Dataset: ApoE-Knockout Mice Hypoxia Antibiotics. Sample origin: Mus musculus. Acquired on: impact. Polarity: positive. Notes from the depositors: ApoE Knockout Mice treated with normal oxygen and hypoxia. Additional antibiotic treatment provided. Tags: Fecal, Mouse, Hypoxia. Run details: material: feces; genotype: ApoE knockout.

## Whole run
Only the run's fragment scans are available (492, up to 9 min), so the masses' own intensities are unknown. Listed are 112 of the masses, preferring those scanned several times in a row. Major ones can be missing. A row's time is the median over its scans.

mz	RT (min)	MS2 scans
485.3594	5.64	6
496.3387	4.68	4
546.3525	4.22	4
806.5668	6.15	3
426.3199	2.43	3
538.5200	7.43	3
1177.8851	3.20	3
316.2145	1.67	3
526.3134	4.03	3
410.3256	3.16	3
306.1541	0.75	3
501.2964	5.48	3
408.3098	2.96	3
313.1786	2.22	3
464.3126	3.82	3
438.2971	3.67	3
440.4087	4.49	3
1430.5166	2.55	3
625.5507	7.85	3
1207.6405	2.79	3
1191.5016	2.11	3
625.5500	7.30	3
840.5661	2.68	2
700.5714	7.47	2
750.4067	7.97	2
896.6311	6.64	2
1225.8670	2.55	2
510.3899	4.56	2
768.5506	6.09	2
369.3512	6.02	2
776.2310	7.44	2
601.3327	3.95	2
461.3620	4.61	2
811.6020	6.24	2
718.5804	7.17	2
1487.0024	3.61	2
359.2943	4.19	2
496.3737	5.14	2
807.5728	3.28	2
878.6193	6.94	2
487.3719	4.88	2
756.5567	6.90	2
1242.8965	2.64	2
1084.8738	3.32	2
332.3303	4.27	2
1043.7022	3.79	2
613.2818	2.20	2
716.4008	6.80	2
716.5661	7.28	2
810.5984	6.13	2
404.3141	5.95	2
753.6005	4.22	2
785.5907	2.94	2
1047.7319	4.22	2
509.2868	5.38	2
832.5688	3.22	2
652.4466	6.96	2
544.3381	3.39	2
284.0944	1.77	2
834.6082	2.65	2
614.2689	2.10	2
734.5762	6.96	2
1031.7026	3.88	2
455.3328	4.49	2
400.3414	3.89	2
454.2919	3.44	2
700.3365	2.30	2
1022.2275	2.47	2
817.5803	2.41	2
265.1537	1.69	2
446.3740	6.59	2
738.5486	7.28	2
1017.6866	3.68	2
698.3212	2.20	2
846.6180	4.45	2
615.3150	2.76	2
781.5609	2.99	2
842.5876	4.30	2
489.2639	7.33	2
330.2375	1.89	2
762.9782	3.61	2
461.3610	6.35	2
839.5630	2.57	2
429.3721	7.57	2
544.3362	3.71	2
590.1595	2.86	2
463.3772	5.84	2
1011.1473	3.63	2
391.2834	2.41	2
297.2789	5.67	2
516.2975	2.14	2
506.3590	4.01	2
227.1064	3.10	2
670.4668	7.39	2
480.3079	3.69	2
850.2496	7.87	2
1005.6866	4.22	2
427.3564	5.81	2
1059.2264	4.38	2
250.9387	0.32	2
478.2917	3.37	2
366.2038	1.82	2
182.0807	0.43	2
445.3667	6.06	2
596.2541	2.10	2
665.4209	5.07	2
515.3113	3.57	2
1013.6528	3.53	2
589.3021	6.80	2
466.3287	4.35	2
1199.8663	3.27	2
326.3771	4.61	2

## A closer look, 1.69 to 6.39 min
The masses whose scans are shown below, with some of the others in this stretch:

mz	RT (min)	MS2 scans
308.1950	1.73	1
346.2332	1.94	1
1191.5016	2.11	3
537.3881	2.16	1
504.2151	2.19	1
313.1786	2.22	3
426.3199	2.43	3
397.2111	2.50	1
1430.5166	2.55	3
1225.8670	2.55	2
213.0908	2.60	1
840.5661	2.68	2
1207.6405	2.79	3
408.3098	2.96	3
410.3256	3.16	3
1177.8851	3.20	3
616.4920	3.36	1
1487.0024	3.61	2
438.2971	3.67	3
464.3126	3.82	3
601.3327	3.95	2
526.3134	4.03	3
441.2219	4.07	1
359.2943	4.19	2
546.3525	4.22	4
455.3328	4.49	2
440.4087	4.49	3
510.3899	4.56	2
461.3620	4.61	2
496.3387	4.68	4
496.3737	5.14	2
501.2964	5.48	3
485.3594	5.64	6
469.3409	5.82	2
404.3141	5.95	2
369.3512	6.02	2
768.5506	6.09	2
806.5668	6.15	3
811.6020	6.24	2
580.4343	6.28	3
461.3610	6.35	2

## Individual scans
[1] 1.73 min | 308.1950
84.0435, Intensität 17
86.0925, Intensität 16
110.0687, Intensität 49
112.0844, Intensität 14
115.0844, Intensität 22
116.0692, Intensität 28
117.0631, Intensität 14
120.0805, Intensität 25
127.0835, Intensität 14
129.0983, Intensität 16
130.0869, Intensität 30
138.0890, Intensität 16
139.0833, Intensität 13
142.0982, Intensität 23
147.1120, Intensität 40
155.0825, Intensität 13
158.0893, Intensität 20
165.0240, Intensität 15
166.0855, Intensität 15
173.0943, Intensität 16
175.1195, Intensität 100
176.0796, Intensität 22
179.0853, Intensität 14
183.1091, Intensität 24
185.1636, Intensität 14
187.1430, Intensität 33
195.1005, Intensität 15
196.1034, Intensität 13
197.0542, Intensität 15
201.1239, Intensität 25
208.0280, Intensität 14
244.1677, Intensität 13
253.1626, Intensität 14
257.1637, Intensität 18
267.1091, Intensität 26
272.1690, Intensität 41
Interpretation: Small ions: 147.1120 C6H15N2O2+, 120.0805 C8H10N+, 116.0692 C5H10NO2+, 84.0435 C4H6NO+. No confident formula. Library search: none.

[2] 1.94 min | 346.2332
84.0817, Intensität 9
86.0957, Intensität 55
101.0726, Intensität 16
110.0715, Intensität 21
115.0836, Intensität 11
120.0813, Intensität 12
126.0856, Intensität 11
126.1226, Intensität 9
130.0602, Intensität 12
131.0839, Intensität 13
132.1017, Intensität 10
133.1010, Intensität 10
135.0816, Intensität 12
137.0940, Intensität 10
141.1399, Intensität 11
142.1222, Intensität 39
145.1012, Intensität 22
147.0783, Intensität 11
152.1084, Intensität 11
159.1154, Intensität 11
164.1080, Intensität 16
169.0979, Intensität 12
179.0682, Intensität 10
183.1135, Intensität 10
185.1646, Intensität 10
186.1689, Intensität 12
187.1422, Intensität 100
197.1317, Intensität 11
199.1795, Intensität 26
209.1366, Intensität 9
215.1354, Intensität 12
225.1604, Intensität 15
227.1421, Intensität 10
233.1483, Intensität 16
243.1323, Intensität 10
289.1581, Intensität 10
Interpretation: Composition C16H32N3O5+; not identified further.
Candidates for C16H31N3O5 [M+H]+, with the chance of each: Thr-Ile-Ile, CCC(C)C(NC(=O)C(NC(=O)C(N)C(C)O)C(C)CC)C(=O)O: 0.23 | Thr-Leu-Ile, CCC(C)C(NC(=O)C(CC(C)C)NC(=O)C(N)C(C)O)C(=O)O: 0.16 | Thr-Ile-Leu, CCC(C)C(NC(=O)C(N)C(C)O)C(=O)NC(CC(C)C)C(=O)O: 0.07 | Thr-Leu-Leu, CC(C)CC(NC(=O)C(CC(C)C)NC(=O)C(N)C(C)O)C(=O)O: 0.03 | not listed: 0.51
Peak formulas, by exact mass: 86.0957 C5H12N+ | 110.0715 C5H8N3+ | 130.0602 C4H8N3O2+ | 131.0839 C10H11+ | 132.1017 C6H14NO2+ | 133.1010 C10H13+ | 137.0940 C7H11N3+• | 142.1222 C8H16NO+ | 145.1012 C11H13+ | 147.0783 C8H9N3+• | 159.1154 C12H15+ | 185.1646 C10H21N2O+ (C6H11NO4 lost) | 187.1422 C9H19N2O2+ (C7H13NO3 lost) | 197.1317 C15H17+ | 199.1795 C11H23N2O+ (C5H9NO4 lost) | 209.1366 C9H21O5+ (C7H11N3 lost) | 233.1483 C10H21N2O4+ (C6H11NO lost) | 243.1323 C11H19N2O4+ (C5H13NO lost)

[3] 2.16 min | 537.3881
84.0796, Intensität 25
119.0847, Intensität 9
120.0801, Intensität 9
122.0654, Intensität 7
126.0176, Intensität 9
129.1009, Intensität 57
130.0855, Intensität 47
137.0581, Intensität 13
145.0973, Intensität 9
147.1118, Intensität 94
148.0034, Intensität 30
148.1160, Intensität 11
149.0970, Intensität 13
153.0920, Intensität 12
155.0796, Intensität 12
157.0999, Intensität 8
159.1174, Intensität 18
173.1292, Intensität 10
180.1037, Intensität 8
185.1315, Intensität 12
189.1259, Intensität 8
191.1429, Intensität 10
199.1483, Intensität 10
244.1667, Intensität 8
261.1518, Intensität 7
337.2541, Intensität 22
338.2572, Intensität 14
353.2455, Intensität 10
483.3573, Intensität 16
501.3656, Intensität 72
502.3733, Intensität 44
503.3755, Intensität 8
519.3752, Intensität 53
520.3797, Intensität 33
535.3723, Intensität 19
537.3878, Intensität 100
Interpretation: Ion C30H53N2O6+, likely [M+H]+ of C30H52N2O6; structure open. Class: Steroids and steroid derivatives.
Peak formulas, by exact mass: 84.0796 C5H10N+ | 119.0847 C9H11+ | 120.0801 C8H10N+ | 126.0176 C5H4NO3+ | 129.1009 C6H13N2O+ | 130.0855 C6H12NO2+ | 137.0581 C8H9O2+ | 145.0973 C6H13N2O2+ | 147.1118 C6H15N2O2+ | 157.0999 C12H13+ | 185.1315 C14H17+ | 189.1259 C13H17O+ | 191.1429 C13H19O+ | 483.3573 C30H47N2O3+ (3 H2O lost) | 501.3656 C30H49N2O4+ (2 H2O lost) | 502.3733 C30H50N2O4+• | 519.3752 C30H51N2O5+ (H2O lost) | 537.3878 C30H53N2O6+ precursor

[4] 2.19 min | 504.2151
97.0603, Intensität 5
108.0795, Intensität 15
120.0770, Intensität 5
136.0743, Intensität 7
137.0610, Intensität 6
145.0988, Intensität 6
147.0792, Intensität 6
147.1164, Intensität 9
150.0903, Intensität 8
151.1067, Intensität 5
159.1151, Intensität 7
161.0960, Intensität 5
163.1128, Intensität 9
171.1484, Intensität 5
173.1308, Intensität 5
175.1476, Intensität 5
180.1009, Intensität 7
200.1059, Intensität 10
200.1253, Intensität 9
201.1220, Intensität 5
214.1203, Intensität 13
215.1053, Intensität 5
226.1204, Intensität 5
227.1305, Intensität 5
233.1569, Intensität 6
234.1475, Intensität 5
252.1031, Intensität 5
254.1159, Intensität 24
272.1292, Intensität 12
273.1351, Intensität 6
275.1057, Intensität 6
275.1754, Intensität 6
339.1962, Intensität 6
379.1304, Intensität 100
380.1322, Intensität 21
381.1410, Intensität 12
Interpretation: Small ions: 159.1151 C12H15+, 151.1067 C5H15N2O3+, 147.1164 C11H15+, 108.0795 C7H10N+. No confident formula. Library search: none.

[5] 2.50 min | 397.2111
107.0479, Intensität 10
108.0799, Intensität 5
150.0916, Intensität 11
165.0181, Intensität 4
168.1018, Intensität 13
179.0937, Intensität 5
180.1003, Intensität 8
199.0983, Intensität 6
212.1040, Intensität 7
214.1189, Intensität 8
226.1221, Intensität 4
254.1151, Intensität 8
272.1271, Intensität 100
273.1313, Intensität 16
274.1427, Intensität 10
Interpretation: Ion C23H29N2O4+, likely [M+H]+ of C23H28N2O4; structure open. This scan alone may not settle the call.
Peak formulas, by exact mass: 107.0479 C7H7O+ | 108.0799 C7H10N+ | 165.0181 C8H5O4+ | 168.1018 C9H14NO2+ | 180.1003 C10H14NO2+ | 226.1221 C15H16NO+ (C8H13NO3 lost) | 254.1151 C16H16NO2+ (C7H13NO2 lost) | 272.1271 C16H18NO3+ (C7H11NO lost) | 274.1427 C16H20NO3+ (C7H9NO lost)

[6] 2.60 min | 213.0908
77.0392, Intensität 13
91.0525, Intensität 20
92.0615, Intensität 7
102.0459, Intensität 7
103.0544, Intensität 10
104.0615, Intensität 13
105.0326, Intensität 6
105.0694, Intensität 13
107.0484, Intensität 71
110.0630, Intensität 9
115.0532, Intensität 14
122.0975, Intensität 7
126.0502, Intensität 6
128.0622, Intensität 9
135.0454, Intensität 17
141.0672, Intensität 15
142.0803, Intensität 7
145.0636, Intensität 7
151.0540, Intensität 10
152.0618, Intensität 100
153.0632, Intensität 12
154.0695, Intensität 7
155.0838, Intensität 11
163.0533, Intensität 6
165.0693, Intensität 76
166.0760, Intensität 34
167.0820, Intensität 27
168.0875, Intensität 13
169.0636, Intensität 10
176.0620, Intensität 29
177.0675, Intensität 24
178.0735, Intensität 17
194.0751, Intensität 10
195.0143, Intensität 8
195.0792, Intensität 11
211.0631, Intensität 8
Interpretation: Composition C14H13O2+; not identified further.
Peak formulas, by exact mass: 103.0544 C8H7+ (C6H6O2 lost) | 104.0615 C8H8+• | 105.0326 C7H5O+ (C7H8O lost) | 105.0694 C8H9+ (C6H4O2 lost) | 107.0484 C7H7O+ (C7H6O lost) | 115.0532 C9H7+ (C5H6O2 lost) | 145.0636 C10H9O+ (C4H4O lost) | 151.0540 C12H7+ (C2H6O2 lost) | 152.0618 C12H8+• | 155.0838 C12H11+ (C2H2O2 lost) | 163.0533 C13H7+ | 165.0693 C13H9+ (CH4O2 lost) | 166.0760 C13H10+• | 169.0636 C12H9O+ (C2H4O lost) | 176.0620 C14H8+• | 195.0792 C14H11O+ (H2O lost)

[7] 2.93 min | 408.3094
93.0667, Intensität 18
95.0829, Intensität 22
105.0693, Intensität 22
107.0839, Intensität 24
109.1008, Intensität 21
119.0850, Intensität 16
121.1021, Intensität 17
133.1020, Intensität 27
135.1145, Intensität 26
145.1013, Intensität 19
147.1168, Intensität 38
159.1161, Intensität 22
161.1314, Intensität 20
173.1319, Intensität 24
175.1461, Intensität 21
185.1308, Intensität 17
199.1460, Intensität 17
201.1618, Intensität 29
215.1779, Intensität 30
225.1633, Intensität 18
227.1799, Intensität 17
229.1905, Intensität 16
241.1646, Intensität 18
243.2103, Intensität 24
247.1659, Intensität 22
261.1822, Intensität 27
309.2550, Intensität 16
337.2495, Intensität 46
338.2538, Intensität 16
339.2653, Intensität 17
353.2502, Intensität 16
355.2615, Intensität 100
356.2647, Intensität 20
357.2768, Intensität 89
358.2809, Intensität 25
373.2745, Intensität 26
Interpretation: Composition C24H42NO4+; not identified further. Class: Steroids and steroid derivatives.
Candidates, with the chance of each: CC(CCC(=O)O)C1CCC2C3C(O)CC4CC(ON)CCC4(C)C3CCC12C as [M+H]+: 0.08 | 7alpha-hydroxy-3-oxo-5beta-cholan-24-oate, CC(CCC(=O)O)C1CCC2C3C(O)CC4CC(=O)CCC4(C)C3CCC12C as [M+NH4]+: 0.05 | CC(CCC(=O)O)C1CCC2C3C(ON)CC4CC(O)CCC4(C)C3CCC12C as [M+H]+: 0.05 | not listed: 0.82
Peak formulas, by exact mass: 105.0693 C8H9+ | 109.1008 C8H13+ | 119.0850 C9H11+ | 145.1013 C11H13+ | 147.1168 C11H15+ | 159.1161 C12H15+ | 161.1314 C12H17+ | 173.1319 C13H17+ | 175.1461 C13H19+ | 185.1308 C14H17+ | 199.1460 C15H19+ | 201.1618 C15H21+ | 215.1779 C16H23+ (C8H19NO4 lost) | 243.2103 C18H27+ (C6H15NO4 lost) | 261.1822 C17H25O2+ (C7H17NO2 lost) | 309.2550 C23H33+ | 337.2495 C24H33O+ | 355.2615 C24H35O2+ (2 H2O + NH3 lost)

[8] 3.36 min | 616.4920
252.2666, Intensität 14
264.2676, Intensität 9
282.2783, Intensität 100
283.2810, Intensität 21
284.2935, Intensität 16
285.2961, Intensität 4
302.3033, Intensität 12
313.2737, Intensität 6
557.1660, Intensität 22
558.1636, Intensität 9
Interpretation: Composition C38H66NO5+; not identified further.
Candidates, with the chance of each: CCCCCCCCCCCCCC=CC(O)C(CO)NC(=O)CCCC=CCC1C(=O)CC(O)C1C=CC(O)CCCCC as [M+H-H2O]+: 0.05 | CCCCCCCCCCCCCC=CC(O)C(CO)NC(=O)CCCC=CCC1C=CC(=O)C1C=CC(O)CCCCC as [M+H]+: 0.04 | CCCCCCCCCCCCCC=CC(O)C(CO)NC(=O)CCCC=CCC1C(O)CC(=O)C1C=CC(O)CCCCC as [M+H-H2O]+: 0.03 | not listed: 0.88
Peak formulas, by exact mass: 252.2666 C17H34N+ | 264.2676 C18H34N+ | 282.2783 C18H36NO+ | 284.2935 C18H38NO+ | 302.3033 C18H40NO2+ | 313.2737 C19H37O3+

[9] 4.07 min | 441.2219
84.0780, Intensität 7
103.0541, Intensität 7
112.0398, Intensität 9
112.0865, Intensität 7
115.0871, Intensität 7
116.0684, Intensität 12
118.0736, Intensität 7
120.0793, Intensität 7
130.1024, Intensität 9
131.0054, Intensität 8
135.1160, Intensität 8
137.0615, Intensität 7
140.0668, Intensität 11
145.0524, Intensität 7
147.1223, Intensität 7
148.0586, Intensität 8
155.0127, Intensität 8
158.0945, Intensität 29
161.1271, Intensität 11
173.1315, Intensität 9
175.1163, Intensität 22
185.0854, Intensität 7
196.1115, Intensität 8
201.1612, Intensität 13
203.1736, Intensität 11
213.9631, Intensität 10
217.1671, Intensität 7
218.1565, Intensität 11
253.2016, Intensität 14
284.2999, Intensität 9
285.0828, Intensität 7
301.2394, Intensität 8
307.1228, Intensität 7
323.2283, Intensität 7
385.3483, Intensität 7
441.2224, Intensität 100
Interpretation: Small ions: 173.1315 C13H17+, 147.1223 C5H15N4O+, 135.1160 C10H15+, 120.0793 C8H10N+, 103.0541 C8H7+. No confident formula. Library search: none.

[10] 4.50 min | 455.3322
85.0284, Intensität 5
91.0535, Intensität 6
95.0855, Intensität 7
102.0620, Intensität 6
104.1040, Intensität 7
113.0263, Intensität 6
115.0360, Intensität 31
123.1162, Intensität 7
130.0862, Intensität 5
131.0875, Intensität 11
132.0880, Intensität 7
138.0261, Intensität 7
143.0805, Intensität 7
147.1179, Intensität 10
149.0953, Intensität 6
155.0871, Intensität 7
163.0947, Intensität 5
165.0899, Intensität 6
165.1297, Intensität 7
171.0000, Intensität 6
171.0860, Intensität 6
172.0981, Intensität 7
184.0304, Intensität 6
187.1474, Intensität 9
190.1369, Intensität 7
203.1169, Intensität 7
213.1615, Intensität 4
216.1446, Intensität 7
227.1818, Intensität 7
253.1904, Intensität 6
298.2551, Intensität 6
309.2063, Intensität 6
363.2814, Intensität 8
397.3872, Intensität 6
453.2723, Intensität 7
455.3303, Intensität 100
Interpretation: Tentative composition C24H48NaO6+. This scan alone may not settle the call.

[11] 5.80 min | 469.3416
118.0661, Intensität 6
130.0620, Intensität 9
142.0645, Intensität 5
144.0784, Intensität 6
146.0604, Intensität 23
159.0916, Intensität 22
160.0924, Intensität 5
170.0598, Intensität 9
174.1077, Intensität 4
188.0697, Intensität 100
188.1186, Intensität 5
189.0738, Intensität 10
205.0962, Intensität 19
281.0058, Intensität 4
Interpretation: Ion C29H45N2O3+, likely [M+H]+ of C29H44N2O3; structure open. Class: Carboxylic acids and derivatives.
Peak formulas, by exact mass: 142.0645 C10H8N+ | 159.0916 C10H11N2+ | 170.0598 C11H8NO+ | 188.0697 C11H10NO2+ | 205.0962 C11H13N2O2+

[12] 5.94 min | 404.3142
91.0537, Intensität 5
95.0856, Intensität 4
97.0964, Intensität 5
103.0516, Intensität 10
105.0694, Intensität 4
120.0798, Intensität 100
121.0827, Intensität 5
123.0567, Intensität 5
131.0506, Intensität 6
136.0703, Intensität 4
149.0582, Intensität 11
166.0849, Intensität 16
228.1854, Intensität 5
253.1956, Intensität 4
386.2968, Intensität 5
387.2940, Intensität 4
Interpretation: Level 3: C25H41NO3 | [M+H]+ | Phe-C16:0 or isomer | CCCCCCCCCCCCCCCC(=O)NC(Cc1ccccc1)C(=O)O Could also be FA 16:0 amide of phenylalanine.
Peak formulas, by exact mass: 95.0856 C7H11+ | 120.0798 C8H10N+ | 149.0582 C9H9O2+ | 166.0849 C9H12NO2+

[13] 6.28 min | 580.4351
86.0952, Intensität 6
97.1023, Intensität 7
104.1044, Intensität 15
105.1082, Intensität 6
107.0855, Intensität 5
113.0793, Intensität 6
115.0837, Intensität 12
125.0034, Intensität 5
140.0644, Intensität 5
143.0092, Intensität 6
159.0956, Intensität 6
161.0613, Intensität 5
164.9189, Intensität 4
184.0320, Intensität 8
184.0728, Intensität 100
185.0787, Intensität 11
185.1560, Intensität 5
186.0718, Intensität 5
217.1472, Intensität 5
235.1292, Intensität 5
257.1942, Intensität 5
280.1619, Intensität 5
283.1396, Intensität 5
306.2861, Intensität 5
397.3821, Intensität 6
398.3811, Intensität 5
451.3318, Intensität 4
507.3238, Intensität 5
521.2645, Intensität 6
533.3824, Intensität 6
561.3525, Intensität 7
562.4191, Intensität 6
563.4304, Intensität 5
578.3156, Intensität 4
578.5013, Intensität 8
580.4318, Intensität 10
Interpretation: Ion C30H63NO7P+, likely [M+H]+ of C30H62NO7P; structure open. Class: Glycerophospholipids.
Peak formulas, by exact mass: 86.0952 C5H12N+ | 107.0855 C8H11+ | 143.0092 C2H8O5P+ | 184.0728 C5H15NO4P+ | 397.3821 C29H49+ | 451.3318 C27H48O3P+ | 562.4191 C30H61NO6P+ (H2O lost) | 580.4318 C30H63NO7P+ precursor

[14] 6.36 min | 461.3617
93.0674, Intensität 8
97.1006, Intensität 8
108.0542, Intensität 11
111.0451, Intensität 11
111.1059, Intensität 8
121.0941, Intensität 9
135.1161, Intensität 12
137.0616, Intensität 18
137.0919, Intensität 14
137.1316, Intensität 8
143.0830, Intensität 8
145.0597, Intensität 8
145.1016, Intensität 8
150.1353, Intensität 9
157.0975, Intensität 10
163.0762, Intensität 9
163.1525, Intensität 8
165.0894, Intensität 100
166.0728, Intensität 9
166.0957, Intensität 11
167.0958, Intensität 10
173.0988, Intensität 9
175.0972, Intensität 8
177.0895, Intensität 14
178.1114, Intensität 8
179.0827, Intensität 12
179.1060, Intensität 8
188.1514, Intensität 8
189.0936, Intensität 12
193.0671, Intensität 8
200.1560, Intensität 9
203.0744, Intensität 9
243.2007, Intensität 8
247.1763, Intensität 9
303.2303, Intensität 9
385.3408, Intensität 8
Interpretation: Composition C29H49O4+; not identified further. Class: Prenol lipids.
Candidates for C29H48O4 [M+H]+, with the chance of each: 13'-carboxy-alpha-tocopherol, Cc1c(C)c2c(c(C)c1O)CCC(C)(CCCC(C)CCCC(C)CCCC(C)C(=O)O)O2: 0.34 | not listed: 0.66
Peak formulas, by exact mass: 97.1006 C7H13+ | 135.1161 C10H15+ | 137.1316 C10H17+ | 165.0894 C10H13O2+ | 177.0895 C11H13O2+ | 179.1060 C11H15O2+ | 303.2303 C20H31O2+ (C9H18O2 lost)

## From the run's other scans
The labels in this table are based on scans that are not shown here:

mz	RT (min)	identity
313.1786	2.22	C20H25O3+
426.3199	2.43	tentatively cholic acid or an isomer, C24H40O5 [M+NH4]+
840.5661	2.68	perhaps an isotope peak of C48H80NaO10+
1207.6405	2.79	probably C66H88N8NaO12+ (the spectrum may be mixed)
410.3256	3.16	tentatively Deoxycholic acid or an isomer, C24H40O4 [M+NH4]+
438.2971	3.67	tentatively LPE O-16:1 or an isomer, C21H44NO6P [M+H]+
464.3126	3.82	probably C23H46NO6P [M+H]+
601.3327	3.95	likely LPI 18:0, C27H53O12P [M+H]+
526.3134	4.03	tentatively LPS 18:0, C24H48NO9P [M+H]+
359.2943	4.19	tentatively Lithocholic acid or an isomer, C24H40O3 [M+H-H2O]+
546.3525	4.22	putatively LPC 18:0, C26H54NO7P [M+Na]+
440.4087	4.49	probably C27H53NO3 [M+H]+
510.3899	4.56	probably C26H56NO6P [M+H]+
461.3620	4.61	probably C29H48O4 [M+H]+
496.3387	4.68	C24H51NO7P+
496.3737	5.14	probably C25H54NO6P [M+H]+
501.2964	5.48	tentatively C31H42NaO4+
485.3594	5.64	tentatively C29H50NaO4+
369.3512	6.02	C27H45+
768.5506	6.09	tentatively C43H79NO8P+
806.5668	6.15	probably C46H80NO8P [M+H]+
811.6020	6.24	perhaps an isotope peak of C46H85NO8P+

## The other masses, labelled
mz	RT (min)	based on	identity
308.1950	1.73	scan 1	unknown
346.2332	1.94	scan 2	C16H32N3O5+
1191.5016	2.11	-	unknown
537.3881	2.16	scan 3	probably C30H52N2O6 [M+H]+
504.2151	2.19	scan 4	unknown
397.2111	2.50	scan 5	probably C23H28N2O4 [M+H]+
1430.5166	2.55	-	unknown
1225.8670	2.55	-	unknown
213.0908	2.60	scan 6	C14H13O2+
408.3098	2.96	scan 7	C24H42NO4+
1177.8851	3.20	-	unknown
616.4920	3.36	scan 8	C38H66NO5+
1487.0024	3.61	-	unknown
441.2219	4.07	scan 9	unknown
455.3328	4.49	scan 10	tentatively C24H48NaO6+
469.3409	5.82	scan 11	probably C29H44N2O3 [M+H]+
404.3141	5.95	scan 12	tentatively Phe-C16:0 or an isomer, C25H41NO3 [M+H]+
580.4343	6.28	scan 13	probably C30H62NO7P [M+H]+
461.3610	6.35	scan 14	C29H49O4+